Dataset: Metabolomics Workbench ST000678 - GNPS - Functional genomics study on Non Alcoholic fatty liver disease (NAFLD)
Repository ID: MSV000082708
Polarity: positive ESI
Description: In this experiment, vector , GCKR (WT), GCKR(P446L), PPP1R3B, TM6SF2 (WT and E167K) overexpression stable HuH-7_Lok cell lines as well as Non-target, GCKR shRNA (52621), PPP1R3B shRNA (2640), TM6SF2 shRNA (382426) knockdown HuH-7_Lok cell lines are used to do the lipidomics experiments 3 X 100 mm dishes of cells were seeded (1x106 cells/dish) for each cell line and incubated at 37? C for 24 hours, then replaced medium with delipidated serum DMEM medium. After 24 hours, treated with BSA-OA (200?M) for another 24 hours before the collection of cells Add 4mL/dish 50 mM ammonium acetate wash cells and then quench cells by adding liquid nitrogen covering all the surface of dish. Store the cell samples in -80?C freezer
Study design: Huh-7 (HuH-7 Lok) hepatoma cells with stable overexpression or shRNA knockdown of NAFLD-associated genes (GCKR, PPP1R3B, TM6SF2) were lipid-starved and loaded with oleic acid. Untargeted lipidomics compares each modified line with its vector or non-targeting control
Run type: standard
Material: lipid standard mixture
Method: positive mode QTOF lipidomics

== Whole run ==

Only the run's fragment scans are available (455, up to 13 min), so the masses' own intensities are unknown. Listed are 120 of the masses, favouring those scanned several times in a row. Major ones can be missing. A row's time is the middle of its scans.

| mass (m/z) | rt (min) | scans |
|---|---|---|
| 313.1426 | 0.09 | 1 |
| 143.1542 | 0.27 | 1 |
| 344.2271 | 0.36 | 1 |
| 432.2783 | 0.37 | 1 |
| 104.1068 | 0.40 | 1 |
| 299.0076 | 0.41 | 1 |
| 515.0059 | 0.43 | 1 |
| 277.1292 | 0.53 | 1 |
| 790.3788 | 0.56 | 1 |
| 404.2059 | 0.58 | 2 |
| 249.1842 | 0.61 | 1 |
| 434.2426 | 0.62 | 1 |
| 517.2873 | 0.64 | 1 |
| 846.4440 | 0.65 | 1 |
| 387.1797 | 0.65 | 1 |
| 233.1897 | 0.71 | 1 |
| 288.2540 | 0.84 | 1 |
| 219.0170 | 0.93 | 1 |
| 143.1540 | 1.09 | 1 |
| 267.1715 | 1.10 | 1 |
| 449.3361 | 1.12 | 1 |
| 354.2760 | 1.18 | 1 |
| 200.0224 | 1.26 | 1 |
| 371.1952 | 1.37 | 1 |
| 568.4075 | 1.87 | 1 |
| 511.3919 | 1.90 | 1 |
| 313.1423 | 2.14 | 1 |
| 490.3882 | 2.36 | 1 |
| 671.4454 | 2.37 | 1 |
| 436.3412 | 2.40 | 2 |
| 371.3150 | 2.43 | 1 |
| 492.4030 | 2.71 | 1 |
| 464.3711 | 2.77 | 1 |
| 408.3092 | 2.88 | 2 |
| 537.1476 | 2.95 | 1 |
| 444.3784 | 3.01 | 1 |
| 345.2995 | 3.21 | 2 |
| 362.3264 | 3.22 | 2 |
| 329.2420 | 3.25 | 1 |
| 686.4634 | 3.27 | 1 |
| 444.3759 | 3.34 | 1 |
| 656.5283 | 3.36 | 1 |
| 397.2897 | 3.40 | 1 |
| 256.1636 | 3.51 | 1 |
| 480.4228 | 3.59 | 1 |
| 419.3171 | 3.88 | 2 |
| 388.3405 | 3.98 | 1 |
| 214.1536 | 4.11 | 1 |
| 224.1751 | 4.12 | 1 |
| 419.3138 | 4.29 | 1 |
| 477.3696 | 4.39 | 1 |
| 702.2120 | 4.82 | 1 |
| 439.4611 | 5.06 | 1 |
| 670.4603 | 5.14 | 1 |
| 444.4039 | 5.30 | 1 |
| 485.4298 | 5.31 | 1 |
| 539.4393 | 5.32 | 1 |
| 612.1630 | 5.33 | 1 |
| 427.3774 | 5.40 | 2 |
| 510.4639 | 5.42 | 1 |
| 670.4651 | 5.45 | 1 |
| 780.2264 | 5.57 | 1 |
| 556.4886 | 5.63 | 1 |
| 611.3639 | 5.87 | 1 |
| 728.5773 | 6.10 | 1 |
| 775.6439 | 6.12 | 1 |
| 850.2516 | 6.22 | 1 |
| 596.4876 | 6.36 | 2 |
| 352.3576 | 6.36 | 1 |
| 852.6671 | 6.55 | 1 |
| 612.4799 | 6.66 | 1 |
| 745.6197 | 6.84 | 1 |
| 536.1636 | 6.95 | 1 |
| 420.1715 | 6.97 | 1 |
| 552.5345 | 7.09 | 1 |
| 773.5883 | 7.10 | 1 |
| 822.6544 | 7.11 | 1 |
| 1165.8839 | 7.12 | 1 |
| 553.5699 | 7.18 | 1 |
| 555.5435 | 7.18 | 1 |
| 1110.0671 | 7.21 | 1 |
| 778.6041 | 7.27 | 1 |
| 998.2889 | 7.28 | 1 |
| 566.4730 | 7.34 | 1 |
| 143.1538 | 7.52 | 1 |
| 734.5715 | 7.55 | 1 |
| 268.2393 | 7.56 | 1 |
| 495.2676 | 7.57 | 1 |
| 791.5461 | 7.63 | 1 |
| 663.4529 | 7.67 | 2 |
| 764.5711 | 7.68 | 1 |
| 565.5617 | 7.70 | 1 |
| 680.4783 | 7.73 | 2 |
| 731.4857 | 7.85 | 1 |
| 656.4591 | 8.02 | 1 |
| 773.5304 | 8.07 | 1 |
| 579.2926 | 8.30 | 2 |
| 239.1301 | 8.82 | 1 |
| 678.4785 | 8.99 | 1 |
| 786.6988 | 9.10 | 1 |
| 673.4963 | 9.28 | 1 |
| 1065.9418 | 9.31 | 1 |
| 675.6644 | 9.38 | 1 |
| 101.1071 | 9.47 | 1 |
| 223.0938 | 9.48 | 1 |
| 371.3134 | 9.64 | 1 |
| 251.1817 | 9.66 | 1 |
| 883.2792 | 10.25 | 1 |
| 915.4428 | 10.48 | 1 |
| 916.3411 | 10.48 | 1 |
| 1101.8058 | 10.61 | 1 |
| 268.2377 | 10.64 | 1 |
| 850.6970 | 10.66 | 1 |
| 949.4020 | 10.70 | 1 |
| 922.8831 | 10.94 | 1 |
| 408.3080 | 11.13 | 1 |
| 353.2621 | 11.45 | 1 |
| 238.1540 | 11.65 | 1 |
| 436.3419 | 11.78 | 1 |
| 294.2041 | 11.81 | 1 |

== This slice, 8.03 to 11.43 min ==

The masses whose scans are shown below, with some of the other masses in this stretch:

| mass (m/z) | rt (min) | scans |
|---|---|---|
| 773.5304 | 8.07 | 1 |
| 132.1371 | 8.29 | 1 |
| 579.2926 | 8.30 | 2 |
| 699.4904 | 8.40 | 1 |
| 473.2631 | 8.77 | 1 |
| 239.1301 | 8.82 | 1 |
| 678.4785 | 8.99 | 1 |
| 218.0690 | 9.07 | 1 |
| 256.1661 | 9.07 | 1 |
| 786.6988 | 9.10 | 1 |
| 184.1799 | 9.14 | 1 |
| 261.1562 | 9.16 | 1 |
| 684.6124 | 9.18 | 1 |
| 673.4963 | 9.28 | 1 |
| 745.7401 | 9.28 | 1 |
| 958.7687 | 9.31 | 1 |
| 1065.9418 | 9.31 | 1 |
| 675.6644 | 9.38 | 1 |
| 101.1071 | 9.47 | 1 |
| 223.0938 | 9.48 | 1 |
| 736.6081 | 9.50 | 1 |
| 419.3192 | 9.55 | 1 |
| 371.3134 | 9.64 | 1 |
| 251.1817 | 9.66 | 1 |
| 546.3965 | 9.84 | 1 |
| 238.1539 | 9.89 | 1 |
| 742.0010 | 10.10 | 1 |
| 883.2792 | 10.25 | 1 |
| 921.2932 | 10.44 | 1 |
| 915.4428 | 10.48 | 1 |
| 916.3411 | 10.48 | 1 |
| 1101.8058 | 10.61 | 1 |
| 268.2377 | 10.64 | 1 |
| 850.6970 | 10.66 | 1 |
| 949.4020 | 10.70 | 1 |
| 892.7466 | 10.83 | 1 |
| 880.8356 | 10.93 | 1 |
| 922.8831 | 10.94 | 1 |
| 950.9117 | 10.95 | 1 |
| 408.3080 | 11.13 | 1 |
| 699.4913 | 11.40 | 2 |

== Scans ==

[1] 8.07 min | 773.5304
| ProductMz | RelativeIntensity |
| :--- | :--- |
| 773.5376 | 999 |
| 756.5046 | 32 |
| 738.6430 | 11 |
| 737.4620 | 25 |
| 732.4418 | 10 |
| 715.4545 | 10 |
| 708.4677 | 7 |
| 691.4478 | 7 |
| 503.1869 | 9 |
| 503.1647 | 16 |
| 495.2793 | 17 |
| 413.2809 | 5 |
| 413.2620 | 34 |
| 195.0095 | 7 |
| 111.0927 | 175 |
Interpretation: Mass differences fit NH3 to 756.5046. Low-mass fragments fit 111.0927 C6H11N2+.

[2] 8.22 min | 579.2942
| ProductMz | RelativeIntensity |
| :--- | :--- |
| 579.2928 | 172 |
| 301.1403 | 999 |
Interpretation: Best ion formula, uncertain: C32H44NaO8+. A better scan would help confirm this.
Annotated peaks: 579.2928 = C32H44NaO8+ (precursor) | 301.1403 = C16H22NaO4+

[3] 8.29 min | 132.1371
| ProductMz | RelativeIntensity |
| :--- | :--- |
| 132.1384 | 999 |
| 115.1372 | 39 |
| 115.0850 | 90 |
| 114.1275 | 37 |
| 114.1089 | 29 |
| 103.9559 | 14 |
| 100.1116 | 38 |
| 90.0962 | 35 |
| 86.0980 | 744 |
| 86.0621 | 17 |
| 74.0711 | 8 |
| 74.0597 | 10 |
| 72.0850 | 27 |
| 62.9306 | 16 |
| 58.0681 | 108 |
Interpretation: Low-mass fragments fit 114.1275 C7H16N+, 100.1116 C6H14N+.

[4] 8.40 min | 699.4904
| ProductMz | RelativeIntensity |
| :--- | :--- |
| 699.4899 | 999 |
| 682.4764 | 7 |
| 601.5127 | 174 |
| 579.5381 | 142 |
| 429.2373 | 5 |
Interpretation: C37H73NaO8P+; most likely C37H73O8P as [M+Na]+. No structure assigned.
Annotated peaks: 699.4899 = C37H73NaO8P+ (precursor) | 601.5127 = C37H70NaO4+

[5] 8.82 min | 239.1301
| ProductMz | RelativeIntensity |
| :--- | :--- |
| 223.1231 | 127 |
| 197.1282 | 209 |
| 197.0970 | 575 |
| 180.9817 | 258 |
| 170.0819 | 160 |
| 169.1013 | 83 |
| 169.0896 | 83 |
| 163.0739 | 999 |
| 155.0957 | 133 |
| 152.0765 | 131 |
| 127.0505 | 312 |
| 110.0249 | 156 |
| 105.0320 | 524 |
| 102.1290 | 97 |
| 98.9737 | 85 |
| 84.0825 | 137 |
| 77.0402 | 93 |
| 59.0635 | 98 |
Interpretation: Low-mass fragments fit 169.1013 C13H13+, 102.1290 C6H16N+.

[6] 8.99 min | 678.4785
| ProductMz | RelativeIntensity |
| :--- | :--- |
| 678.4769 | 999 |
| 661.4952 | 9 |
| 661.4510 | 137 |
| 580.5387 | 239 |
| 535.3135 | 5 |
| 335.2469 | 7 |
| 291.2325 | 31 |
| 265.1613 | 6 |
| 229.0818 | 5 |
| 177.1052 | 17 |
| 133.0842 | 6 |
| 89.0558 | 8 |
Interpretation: C35H68NO11+; most likely C35H64O11 as [M+NH4]+. No structure assigned.

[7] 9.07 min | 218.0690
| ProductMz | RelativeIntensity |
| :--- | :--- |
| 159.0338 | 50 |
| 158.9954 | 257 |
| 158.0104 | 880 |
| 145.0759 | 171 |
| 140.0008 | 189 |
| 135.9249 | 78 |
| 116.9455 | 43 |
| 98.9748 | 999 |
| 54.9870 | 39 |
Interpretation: Reads as calcium adduct ion (CaC5H17NO4Na+).

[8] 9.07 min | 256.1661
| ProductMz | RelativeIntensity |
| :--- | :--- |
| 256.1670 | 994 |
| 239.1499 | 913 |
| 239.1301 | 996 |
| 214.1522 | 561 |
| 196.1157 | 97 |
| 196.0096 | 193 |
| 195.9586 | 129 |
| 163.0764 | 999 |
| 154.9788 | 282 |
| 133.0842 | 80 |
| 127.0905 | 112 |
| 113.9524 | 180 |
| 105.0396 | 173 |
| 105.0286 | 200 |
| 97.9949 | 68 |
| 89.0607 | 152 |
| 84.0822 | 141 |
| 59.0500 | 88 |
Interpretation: Low-mass fragments fit 89.0607 C4H9O2+, 59.0500 C3H7O+. Commonly read as 89.0607 (polyethylene glycol unit), though other structures fit.

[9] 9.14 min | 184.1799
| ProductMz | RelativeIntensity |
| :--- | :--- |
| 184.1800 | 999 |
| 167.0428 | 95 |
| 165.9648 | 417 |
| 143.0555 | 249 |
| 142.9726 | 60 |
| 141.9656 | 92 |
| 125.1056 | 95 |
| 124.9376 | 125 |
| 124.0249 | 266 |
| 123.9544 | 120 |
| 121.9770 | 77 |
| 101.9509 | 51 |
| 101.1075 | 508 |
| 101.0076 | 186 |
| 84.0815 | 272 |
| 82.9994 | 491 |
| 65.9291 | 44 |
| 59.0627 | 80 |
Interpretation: Best ion formula, uncertain: C10H22N3+.

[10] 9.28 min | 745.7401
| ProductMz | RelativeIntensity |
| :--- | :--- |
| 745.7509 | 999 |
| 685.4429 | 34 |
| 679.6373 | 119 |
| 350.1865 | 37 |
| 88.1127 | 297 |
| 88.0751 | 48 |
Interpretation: Low-mass fragments fit 88.1127 C5H14N+, 88.0751 C4H10NO+.

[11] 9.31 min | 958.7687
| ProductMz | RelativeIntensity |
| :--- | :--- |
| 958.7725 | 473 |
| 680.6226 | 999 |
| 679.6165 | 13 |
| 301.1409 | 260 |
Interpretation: Best ion formula, uncertain: C56H105NNaO9+. This ion alone may not settle the call.
Annotated peaks: 958.7725 = C56H105NNaO9+ (precursor) | 680.6226 = C42H82NO5+

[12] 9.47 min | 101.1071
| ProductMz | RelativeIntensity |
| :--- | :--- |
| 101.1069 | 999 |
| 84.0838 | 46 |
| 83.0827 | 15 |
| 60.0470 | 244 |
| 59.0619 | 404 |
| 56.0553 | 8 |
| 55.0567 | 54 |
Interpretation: C5H13N2+; most likely C5H12N2 as [M+H]+. No structure assigned.

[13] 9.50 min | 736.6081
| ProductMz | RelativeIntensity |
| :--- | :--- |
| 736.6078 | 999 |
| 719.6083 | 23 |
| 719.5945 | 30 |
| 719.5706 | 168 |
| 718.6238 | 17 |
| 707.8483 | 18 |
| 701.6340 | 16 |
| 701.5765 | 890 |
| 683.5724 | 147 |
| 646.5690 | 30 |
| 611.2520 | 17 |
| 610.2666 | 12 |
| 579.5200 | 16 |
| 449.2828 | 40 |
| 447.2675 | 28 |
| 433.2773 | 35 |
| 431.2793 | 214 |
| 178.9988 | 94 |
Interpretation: Candidate ion formulas, none certain: C44H82NO7+, score 0.33.

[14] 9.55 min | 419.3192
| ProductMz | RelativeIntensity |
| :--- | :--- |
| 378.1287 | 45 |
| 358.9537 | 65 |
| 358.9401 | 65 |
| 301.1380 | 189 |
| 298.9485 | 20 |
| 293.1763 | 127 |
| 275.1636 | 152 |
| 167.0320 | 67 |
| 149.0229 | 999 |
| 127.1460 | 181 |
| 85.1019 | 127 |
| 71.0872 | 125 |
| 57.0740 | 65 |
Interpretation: Best ion formula, uncertain: C26H43O4+. This ion alone may not settle the call.
Annotated peaks: 293.1763 = C17H25O4+ | 275.1636 = C17H23O3+ | 149.0229 = C8H5O3+ | 85.1019 = C6H13+

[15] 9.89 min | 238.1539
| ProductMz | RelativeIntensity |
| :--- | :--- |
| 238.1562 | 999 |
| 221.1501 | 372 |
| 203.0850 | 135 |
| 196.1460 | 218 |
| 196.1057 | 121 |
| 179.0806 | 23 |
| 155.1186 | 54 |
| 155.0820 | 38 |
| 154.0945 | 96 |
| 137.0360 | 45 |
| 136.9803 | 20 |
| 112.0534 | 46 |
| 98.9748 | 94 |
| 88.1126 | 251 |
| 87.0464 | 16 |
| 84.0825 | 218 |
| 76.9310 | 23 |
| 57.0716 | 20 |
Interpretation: Mass differences fit C3H6 to 196.1057. Low-mass fragments fit 155.1186 C8H15N2O+, 88.1126 C5H14N+.

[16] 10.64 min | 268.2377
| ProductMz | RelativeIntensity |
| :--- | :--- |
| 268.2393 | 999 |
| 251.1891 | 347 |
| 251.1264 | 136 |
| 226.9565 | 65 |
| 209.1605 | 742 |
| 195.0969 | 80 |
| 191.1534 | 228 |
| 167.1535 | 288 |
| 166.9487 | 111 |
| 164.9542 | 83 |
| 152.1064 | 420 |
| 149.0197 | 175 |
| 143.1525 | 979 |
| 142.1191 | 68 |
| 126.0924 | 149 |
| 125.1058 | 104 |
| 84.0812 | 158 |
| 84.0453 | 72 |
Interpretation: Low-mass fragments fit 126.0924 C7H12NO+, 84.0812 C5H10N+, 84.0453 C4H6NO+. Commonly read as 84.0812 (lysine or pipecolate immonium), though other structures fit.

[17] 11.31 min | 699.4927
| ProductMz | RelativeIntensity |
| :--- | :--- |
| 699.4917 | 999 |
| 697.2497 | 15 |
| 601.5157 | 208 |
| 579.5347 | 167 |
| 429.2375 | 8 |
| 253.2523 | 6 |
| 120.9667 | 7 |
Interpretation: C37H73NaO8P+; most likely C37H73O8P as [M+Na]+. No structure assigned.
Annotated peaks: 699.4917 = C37H73NaO8P+ (precursor) | 601.5157 = C37H70NaO4+ | 579.5347 = C35H72NaO4+

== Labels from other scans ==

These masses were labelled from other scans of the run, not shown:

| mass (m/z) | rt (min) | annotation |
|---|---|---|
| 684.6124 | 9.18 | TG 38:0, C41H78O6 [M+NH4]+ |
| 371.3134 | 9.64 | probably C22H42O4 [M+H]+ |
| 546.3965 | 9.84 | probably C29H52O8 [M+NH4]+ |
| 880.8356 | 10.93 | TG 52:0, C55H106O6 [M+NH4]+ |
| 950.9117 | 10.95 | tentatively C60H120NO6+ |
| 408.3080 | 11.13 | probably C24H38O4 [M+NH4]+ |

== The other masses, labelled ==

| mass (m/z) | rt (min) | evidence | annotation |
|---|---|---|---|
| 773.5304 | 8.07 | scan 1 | not assigned |
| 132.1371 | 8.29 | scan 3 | not assigned |
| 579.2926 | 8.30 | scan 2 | tentatively C32H44NaO8+ |
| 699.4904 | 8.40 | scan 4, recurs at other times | probably C37H73O8P [M+Na]+ (perhaps background, or a peak's tail) |
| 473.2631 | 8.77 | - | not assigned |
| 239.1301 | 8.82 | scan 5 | not assigned |
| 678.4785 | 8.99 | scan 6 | probably C35H64O11 [M+NH4]+ |
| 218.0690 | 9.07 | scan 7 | probably a calcium adduct ion |
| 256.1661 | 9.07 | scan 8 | not assigned |
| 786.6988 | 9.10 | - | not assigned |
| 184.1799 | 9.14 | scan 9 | tentatively C10H22N3+ |
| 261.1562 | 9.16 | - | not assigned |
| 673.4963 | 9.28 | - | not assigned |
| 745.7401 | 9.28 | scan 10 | not assigned |
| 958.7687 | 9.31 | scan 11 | tentatively C56H105NNaO9+ |
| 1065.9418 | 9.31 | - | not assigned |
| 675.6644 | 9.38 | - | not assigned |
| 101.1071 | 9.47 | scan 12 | probably C5H12N2 [M+H]+ |
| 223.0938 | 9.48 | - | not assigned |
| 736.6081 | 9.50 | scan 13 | not assigned |
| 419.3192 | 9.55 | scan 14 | tentatively C26H43O4+ |
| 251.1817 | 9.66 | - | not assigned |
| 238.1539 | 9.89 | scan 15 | not assigned |
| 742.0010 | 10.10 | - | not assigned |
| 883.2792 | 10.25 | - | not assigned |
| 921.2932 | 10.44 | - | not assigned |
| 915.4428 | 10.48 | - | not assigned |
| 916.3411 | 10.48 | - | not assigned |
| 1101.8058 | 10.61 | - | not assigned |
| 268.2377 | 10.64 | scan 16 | not assigned |
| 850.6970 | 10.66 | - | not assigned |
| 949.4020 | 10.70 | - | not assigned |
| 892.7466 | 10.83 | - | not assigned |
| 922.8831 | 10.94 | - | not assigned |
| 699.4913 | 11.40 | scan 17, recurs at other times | probably C37H73O8P [M+Na]+ (perhaps background, or a peak's tail) |